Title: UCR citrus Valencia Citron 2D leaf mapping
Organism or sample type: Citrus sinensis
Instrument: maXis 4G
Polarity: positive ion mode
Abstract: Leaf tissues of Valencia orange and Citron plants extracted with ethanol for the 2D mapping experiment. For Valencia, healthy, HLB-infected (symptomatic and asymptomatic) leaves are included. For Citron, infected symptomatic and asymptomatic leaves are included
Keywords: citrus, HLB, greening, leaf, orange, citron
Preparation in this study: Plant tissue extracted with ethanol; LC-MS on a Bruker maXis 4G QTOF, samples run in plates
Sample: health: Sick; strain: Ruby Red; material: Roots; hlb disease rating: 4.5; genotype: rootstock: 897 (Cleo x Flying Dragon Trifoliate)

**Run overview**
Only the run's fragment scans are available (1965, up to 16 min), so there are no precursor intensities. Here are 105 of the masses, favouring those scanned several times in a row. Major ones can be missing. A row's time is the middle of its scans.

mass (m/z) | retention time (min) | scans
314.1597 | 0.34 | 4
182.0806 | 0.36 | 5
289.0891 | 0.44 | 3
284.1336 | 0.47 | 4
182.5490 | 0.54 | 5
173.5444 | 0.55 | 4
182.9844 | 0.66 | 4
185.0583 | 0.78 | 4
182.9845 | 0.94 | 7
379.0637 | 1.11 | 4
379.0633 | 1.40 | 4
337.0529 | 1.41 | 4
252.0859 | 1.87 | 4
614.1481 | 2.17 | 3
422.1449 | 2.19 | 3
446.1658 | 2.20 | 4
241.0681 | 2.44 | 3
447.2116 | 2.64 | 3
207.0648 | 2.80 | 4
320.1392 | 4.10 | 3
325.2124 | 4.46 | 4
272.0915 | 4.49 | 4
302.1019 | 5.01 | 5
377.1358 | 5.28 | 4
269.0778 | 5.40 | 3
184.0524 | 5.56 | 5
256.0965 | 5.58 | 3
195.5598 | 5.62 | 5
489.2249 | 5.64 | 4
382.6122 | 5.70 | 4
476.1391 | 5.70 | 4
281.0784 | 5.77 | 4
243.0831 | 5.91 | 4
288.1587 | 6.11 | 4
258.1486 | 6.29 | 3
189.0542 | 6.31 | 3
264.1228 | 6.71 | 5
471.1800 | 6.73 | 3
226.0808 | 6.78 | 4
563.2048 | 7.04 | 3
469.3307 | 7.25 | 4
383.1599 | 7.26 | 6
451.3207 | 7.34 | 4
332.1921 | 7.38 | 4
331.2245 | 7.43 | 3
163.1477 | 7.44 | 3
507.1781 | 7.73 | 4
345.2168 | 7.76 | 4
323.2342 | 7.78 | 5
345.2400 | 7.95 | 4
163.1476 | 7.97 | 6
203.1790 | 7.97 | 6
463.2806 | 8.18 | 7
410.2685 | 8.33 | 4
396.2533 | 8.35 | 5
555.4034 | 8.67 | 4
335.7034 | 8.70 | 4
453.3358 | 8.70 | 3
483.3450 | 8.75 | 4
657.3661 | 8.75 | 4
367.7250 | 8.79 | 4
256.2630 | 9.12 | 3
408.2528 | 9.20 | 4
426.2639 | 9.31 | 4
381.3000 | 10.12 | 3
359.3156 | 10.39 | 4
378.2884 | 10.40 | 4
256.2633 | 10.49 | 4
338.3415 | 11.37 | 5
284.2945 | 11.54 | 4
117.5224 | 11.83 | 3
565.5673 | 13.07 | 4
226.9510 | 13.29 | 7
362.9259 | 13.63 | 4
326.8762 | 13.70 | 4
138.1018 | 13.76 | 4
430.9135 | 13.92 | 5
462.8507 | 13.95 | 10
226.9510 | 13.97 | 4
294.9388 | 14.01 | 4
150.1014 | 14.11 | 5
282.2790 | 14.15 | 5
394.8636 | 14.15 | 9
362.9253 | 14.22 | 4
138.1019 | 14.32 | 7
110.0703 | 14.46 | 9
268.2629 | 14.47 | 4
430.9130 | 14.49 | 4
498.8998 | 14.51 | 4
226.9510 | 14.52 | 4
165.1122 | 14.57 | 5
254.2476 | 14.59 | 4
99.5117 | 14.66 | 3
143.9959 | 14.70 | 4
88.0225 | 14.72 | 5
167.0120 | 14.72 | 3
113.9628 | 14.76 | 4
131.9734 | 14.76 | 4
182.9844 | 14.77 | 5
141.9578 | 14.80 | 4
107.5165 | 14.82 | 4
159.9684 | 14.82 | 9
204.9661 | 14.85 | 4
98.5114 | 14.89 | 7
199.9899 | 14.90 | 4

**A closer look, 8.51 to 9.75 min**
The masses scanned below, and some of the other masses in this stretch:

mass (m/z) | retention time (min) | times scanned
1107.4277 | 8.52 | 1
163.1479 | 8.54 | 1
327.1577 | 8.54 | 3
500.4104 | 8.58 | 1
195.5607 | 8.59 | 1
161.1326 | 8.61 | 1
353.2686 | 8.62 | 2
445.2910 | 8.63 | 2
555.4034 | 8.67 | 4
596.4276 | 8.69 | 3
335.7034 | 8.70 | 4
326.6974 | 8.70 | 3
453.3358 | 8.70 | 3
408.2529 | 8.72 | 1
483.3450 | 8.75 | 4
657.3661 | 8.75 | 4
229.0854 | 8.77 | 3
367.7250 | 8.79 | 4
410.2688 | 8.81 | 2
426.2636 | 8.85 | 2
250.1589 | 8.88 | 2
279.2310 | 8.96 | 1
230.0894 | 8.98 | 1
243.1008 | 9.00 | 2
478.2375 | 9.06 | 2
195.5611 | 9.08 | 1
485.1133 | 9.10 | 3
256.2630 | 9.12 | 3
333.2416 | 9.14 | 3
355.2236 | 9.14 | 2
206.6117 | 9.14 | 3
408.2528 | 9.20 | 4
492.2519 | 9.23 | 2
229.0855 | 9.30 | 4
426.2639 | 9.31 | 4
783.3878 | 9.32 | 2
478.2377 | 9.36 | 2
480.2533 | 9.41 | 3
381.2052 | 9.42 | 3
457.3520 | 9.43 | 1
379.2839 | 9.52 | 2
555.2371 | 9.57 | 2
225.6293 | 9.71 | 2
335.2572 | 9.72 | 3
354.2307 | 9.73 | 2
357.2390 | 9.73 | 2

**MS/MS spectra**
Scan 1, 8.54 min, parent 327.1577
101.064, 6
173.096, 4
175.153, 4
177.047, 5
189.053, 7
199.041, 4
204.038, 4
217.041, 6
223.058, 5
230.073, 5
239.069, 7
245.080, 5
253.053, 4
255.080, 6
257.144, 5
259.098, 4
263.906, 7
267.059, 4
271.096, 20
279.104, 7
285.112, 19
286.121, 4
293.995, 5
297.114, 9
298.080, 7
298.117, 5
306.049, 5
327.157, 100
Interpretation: Ion formula probably C20H23O4+.

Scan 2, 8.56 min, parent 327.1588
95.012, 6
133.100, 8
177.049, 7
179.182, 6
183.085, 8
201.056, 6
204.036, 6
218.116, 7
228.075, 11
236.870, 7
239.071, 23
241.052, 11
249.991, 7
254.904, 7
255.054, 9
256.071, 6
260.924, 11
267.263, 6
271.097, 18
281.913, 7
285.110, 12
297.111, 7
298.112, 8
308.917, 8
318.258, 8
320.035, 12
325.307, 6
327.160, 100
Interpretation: Ion formula probably C20H23O4+.

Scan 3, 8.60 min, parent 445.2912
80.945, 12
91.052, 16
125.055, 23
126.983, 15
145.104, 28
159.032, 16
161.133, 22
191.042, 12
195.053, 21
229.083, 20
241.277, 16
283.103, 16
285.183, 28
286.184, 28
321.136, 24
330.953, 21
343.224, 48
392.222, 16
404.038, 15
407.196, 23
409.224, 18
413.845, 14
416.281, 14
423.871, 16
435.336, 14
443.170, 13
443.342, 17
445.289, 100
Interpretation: The ion is C25H42NaO5+. This scan alone may not settle the call. Much of the strong signal is not assigned to this ion.

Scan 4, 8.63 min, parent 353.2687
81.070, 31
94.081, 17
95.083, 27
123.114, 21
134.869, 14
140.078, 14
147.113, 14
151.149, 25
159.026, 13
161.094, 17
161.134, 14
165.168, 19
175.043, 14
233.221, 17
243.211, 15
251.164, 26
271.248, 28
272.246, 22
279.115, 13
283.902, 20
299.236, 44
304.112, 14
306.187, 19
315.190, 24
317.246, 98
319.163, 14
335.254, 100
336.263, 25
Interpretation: Ion formula probably C21H37O4+. Much of the strong signal is not assigned to this ion.

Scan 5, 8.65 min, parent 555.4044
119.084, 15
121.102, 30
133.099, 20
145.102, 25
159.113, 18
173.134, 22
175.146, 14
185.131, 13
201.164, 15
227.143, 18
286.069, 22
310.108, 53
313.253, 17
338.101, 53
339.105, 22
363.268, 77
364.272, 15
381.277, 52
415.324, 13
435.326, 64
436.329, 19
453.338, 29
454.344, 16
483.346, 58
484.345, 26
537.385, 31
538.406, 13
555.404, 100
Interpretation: Likely formula C35H58O7 ([M+H-2H2O]+, ion C35H55O5+). (p = 0.74).
Assigned peaks: 555.404 = precursor; 483.346 = C31H47O4+ (loss of C4H8O); 453.338 = C30H45O3+ (loss of C5H10O2); 435.326 = C30H43O2+ (loss of C5H12O3); 381.277 = C26H37O2+ (loss of C9H18O3); 363.268 = C26H35O+ (loss of C9H20O4); 313.253 = C22H33O+; 227.143 = C16H19O+; 201.164 = C15H21+; 185.131 = C14H17+; 173.134 = C13H17+; 145.102 = C11H13+; 121.102 = C9H13+; 119.084 = C9H11+
Ranked candidates: CC(C)CC(=O)OC1CCC2(C)C(CC(O)C3(C)C2CCC24CC23CCC4C2CC(C(O)C(C)(C)O)OC2O)C1(C)C as [M+H-2H2O]+, p=7%; skimmiarepin A, CC(C)CC(=O)OC1CCC2(C)C(CC(O)C3(C)C2CCC24CC23CCC4C2CC(C3OC3(C)C)OC2O)C1(C)C as [M+H-H2O]+, p=3%; other, p=90%

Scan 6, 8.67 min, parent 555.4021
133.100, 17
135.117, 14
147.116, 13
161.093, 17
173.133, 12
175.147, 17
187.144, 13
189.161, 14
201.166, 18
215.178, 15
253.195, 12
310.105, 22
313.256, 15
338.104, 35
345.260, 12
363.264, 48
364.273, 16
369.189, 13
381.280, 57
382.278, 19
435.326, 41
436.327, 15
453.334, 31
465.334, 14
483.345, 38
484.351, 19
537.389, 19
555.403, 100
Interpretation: The ion is C35H55O5+. (p = 0.94).
Assigned peaks: 555.403 = precursor; 537.389 = C35H53O4+ (loss of H2O); 483.345 = C31H47O4+ (loss of C4H8O); 465.334 = C31H45O3+ (loss of C4H10O2); 453.334 = C30H45O3+ (loss of C5H10O2); 435.326 = C30H43O2+ (loss of C5H12O3); 381.280 = C26H37O2+ (loss of C9H18O3); 345.260 = C19H37O5+; 253.195 = C19H25+; 215.178 = C16H23+; 175.147 = C13H19+; 173.133 = C13H17+; 147.116 = C11H15+; 135.117 = C10H15+; 133.100 = C10H13+

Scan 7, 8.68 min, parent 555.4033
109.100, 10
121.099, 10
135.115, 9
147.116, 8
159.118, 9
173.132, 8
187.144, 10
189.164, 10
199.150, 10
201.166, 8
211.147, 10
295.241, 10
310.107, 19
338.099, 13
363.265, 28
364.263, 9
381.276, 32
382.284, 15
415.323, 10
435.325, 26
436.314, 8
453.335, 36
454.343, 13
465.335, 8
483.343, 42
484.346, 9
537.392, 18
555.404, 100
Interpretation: The ion is C35H55O5+. (p = 0.94).
Assigned peaks: 555.404 = precursor; 537.392 = C35H53O4+ (loss of H2O); 483.343 = C31H47O4+ (loss of C4H8O); 465.335 = C31H45O3+ (loss of C4H10O2); 453.335 = C30H45O3+ (loss of C5H10O2); 435.325 = C30H43O2+ (loss of C5H12O3); 415.323 = C27H43O3+ (loss of C8H12O2); 381.276 = C26H37O2+ (loss of C9H18O3); 363.265 = C26H35O+ (loss of C9H20O4); 295.241 = C22H31+; 211.147 = C16H19+; 189.164 = C14H21+; 173.132 = C13H17+; 147.116 = C11H15+; 135.115 = C10H15+

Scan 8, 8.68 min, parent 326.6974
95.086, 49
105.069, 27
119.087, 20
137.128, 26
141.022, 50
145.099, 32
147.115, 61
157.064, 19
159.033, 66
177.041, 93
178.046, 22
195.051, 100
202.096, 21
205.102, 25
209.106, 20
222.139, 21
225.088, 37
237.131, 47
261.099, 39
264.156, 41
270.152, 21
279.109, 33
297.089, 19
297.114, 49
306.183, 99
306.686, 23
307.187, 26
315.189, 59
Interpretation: Low-mass fragments fit 95.086 C7H11+.

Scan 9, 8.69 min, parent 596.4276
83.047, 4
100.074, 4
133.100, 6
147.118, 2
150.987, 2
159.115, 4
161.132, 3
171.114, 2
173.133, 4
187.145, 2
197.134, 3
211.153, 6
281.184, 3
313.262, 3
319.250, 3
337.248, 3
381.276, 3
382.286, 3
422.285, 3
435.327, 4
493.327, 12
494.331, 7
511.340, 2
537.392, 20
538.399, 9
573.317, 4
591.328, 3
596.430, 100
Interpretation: Low-mass fragments fit 173.133 C13H17+, 147.118 C11H15+.

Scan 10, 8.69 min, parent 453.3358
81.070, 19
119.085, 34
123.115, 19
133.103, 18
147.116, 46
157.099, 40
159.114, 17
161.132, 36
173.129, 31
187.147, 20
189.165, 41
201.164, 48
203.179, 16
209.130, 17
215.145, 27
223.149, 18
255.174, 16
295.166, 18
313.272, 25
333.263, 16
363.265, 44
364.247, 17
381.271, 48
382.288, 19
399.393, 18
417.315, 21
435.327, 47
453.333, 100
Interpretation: Ion formula probably C30H45O3+. (p = 0.84).
Assigned peaks: 453.333 = precursor; 435.327 = C30H43O2+ (loss of H2O); 417.315 = C30H41O+ (loss of 2 H2O); 363.265 = C26H35O+ (loss of C4H10O2); 313.272 = C19H37O3+ (loss of C11H8); 295.166 = C20H23O2+ (loss of C10H22O); 255.174 = C18H23O+ (loss of C12H22O2); 223.149 = C17H19+; 215.145 = C15H19O+; 203.179 = C15H23+; 201.164 = C15H21+; 189.165 = C14H21+; 187.147 = C14H19+; 161.132 = C12H17+; 147.116 = C11H15+; 119.085 = C9H11+; 81.070 = C6H9+

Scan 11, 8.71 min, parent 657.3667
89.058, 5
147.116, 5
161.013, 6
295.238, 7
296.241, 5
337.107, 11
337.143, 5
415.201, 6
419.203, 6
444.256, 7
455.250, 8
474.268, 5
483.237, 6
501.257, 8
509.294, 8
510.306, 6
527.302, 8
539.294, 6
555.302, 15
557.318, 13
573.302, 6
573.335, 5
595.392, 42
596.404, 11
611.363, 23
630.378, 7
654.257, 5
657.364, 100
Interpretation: Precursor loses CH2O2 to 611.363. Low-mass fragments fit 89.058 C4H9O2+.

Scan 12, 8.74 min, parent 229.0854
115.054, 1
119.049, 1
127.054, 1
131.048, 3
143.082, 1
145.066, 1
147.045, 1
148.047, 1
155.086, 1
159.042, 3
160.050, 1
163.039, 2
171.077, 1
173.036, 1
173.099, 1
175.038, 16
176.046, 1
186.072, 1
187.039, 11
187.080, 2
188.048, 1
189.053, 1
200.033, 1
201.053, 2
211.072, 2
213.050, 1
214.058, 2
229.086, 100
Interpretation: The ion is C14H13O3+. (p = 1.00). Likely class: Coumarins and derivatives.
Assigned peaks: 229.086 = precursor; 201.053 = C12H9O3+ (loss of C2H4); 187.039 = C11H7O3+ (loss of C3H6); 175.038 = C10H7O3+ (loss of C4H6); 163.039 = C9H7O3+ (loss of C5H6); 155.086 = C12H11+ (loss of C2H2O3); 147.045 = C9H7O2+ (loss of C5H6O); 145.066 = C10H9O+ (loss of C4H4O2); 131.048 = C9H7O+ (loss of C5H6O2); 127.054 = C10H7+ (loss of C4H6O3); 119.049 = C8H7O+ (loss of C6H6O2); 115.054 = C9H7+ (loss of C5H6O3)

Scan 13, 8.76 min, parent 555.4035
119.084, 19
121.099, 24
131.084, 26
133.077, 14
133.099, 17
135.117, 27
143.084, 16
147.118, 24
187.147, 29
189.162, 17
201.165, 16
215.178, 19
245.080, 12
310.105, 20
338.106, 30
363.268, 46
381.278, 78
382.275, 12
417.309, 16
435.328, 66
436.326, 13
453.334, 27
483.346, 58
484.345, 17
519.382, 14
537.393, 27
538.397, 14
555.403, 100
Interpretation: The ion is C35H55O5+. (p = 0.94).
Assigned peaks: 555.403 = precursor; 537.393 = C35H53O4+ (loss of H2O); 519.382 = C35H51O3+ (loss of 2 H2O); 483.346 = C31H47O4+ (loss of C4H8O); 453.334 = C30H45O3+ (loss of C5H10O2); 435.328 = C30H43O2+ (loss of C5H12O3); 381.278 = C26H37O2+ (loss of C9H18O3); 363.268 = C26H35O+ (loss of C9H20O4); 245.080 = C14H13O4+; 215.178 = C16H23+; 201.165 = C15H21+; 189.162 = C14H21+; 187.147 = C14H19+; 147.118 = C11H15+; 143.084 = C11H11+; 135.117 = C10H15+; 119.084 = C9H11+

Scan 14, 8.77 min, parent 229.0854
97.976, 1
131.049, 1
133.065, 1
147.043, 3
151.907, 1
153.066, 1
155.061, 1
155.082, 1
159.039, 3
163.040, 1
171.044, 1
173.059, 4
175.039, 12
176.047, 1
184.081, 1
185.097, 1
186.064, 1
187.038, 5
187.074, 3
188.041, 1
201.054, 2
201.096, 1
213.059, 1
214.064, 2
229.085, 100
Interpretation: The ion is C14H13O3+. (p = 1.00). Likely class: Coumarins and derivatives.
Assigned peaks: 229.085 = precursor; 201.054 = C12H9O3+ (loss of C2H4); 187.074 = C12H11O2+ (loss of C2H2O); 187.038 = C11H7O3+ (loss of C3H6); 185.097 = C13H13O+ (loss of CO2); 175.039 = C10H7O3+ (loss of C4H6); 173.059 = C11H9O2+ (loss of C3H4O); 171.044 = C11H7O2+ (loss of C3H6O); 163.040 = C9H7O3+ (loss of C5H6); 147.043 = C9H7O2+ (loss of C5H6O); 133.065 = C9H9O+ (loss of C5H4O2); 131.049 = C9H7O+ (loss of C5H6O2)

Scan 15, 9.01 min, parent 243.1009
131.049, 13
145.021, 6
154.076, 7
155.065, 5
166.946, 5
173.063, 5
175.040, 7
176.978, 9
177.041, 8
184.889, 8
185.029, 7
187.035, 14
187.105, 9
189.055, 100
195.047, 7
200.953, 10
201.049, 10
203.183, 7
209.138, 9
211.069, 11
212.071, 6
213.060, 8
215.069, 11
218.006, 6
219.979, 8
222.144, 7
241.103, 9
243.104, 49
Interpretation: The ion is C15H15O3+. (p = 0.98). Likely class: Coumarins and derivatives.
Assigned peaks: 215.069 = C13H11O3+ (loss of C2H4); 189.055 = C11H9O3+ (loss of C4H6); 175.040 = C10H7O3+ (loss of C5H8); 131.049 = C9H7O+ (loss of C6H8O2)
Ranked candidates for C15H16O4 [M+H-H2O]+: Auraptenol, C=C(C)C(O)Cc1c(OC)ccc2ccc(=O)oc12, p=18%; other, p=82%

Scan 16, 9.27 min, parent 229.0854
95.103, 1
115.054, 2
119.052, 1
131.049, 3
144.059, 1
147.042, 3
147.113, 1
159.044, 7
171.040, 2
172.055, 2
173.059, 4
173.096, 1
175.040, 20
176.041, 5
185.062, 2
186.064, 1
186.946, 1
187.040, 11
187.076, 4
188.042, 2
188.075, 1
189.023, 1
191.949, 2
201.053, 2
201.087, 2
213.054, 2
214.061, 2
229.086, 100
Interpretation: The ion is C14H13O3+. (p = 1.00).
Assigned peaks: 229.086 = precursor; 213.054 = C13H9O3+ (loss of CH4); 201.053 = C12H9O3+ (loss of C2H4); 187.076 = C12H11O2+ (loss of C2H2O); 187.040 = C11H7O3+ (loss of C3H6); 175.040 = C10H7O3+ (loss of C4H6); 173.096 = C12H13O+ (loss of C2O2); 173.059 = C11H9O2+ (loss of C3H4O); 159.044 = C10H7O2+ (loss of C4H6O); 131.049 = C9H7O+ (loss of C5H6O2); 115.054 = C9H7+ (loss of C5H6O3)

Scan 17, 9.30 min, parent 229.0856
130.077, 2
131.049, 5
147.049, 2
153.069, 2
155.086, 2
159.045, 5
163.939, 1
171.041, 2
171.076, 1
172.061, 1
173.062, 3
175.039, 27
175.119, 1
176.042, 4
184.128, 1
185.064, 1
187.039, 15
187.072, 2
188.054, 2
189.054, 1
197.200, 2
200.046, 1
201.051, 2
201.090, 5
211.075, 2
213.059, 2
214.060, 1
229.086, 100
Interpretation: The ion is C14H13O3+. (p = 1.00).
Assigned peaks: 229.086 = precursor; 211.075 = C14H11O2+ (loss of H2O); 201.090 = C13H13O2+ (loss of CO); 189.054 = C11H9O3+ (loss of C3H4); 187.039 = C11H7O3+ (loss of C3H6); 175.039 = C10H7O3+ (loss of C4H6); 159.045 = C10H7O2+ (loss of C4H6O); 155.086 = C12H11+ (loss of C2H2O3); 153.069 = C12H9+ (loss of C2H4O3); 131.049 = C9H7O+ (loss of C5H6O2)

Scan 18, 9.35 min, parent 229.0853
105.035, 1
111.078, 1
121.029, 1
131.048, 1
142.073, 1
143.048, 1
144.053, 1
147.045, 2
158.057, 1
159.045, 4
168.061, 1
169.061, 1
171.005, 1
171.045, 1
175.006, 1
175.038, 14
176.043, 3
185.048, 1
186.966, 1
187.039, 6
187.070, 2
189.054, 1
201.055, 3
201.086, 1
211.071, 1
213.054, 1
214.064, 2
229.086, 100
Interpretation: The ion is C14H13O3+. (p = 1.00). Likely class: Coumarins and derivatives.
Assigned peaks: 229.086 = precursor; 213.054 = C13H9O3+ (loss of CH4); 201.055 = C12H9O3+ (loss of C2H4); 189.054 = C11H9O3+ (loss of C3H4); 187.039 = C11H7O3+ (loss of C3H6); 175.038 = C10H7O3+ (loss of C4H6); 171.045 = C11H7O2+ (loss of C3H6O); 159.045 = C10H7O2+ (loss of C4H6O); 147.045 = C9H7O2+ (loss of C5H6O); 143.048 = C10H7O+ (loss of C4H6O2); 131.048 = C9H7O+ (loss of C5H6O2); 121.029 = C7H5O2+ (loss of C7H8O); 105.035 = C7H5O+ (loss of C7H8O2)

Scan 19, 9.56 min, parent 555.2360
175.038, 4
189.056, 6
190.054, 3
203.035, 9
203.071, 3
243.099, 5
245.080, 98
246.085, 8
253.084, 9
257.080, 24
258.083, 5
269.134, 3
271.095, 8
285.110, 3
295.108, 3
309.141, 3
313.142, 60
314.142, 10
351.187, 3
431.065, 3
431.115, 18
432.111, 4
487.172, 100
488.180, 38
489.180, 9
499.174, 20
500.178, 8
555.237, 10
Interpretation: Likely formula C34H34O7 ([M+H]+, ion C34H35O7+). (p = 0.91).
Assigned peaks: 555.237 = precursor; 499.174 = C30H27O7+ (loss of C4H8); 487.172 = C29H27O7+ (loss of C5H8); 431.115 = C25H19O7+ (loss of C9H16); 313.142 = C19H21O4+; 271.095 = C16H15O4+; 257.080 = C15H13O4+; 253.084 = C16H13O3+; 245.080 = C14H13O4+; 243.099 = C15H15O3+; 203.035 = C11H7O4+; 175.038 = C10H7O3+

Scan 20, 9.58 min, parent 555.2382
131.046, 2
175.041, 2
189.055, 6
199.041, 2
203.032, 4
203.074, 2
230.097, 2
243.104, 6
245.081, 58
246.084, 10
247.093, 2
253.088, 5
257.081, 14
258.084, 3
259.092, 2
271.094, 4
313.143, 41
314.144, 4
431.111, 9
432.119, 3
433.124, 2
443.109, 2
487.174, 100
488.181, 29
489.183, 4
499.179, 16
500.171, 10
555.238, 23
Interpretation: Likely formula C34H34O7 ([M+H]+, ion C34H35O7+). (p = 0.92).
Assigned peaks: 555.238 = precursor; 499.179 = C30H27O7+ (loss of C4H8); 487.174 = C29H27O7+ (loss of C5H8); 431.111 = C25H19O7+ (loss of C9H16); 313.143 = C19H21O4+; 257.081 = C15H13O4+; 253.088 = C16H13O3+; 245.081 = C14H13O4+; 189.055 = C11H9O3+

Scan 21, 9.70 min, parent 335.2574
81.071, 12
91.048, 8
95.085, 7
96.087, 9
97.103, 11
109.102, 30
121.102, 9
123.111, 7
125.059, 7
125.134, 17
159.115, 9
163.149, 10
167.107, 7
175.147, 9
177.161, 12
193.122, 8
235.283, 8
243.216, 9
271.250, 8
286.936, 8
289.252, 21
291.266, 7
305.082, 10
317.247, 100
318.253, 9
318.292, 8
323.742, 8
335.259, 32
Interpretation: The ion is C21H35O3+. (p = 0.95).
Assigned peaks: 335.259 = precursor; 317.247 = C21H33O2+ (loss of H2O); 291.266 = C20H35O+ (loss of CO2); 289.252 = C20H33O+ (loss of CH2O2); 193.122 = C12H17O2+ (loss of C9H18O); 175.147 = C13H19+ (loss of C8H16O3); 167.107 = C10H15O2+ (loss of C11H20O); 163.149 = C12H19+ (loss of C9H16O3); 159.115 = C12H15+ (loss of C9H20O3); 125.134 = C9H17+; 125.059 = C7H9O2+; 121.102 = C9H13+; 109.102 = C8H13+; 95.085 = C7H11+; 81.071 = C6H9+

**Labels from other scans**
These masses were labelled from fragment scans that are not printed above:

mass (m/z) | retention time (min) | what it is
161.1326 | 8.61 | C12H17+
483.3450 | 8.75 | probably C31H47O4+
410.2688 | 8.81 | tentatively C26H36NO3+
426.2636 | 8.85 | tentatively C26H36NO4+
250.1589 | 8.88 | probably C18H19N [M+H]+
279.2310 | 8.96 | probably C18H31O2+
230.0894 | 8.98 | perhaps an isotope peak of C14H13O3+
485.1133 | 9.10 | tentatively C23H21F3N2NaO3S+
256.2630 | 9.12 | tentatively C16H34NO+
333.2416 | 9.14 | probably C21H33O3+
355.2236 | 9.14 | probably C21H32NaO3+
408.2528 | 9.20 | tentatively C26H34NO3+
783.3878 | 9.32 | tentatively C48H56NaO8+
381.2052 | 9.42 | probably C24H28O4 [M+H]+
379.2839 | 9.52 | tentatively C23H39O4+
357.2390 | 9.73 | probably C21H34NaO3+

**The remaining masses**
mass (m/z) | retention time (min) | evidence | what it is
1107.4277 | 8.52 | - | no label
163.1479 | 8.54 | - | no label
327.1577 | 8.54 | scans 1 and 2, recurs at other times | tentatively C20H23O4+ (perhaps background, or a peak's tail)
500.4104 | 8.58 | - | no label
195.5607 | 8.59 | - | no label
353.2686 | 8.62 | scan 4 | tentatively C21H37O4+ (the spectrum may be mixed)
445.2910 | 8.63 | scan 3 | probably C25H42NaO5+ (the spectrum may be mixed)
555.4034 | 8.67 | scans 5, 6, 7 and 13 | probably C35H58O7 [M+H-2H2O]+
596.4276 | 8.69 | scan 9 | no label
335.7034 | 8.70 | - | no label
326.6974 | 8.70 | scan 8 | no label
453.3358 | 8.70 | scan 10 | tentatively C30H45O3+
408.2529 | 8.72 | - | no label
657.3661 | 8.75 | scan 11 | no label
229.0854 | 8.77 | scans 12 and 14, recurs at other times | C14H13O3+ (perhaps background, or a peak's tail)
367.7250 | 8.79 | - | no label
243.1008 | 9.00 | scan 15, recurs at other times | C15H15O3+ (perhaps background, or a peak's tail)
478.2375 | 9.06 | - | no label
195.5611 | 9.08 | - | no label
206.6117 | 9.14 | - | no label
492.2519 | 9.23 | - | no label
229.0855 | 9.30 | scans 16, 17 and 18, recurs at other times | C14H13O3+ (perhaps background, or a peak's tail)
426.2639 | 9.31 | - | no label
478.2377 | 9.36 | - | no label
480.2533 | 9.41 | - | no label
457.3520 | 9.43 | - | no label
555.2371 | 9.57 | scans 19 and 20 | probably C34H34O7 [M+H]+
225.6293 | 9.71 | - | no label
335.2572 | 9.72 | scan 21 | C21H35O3+
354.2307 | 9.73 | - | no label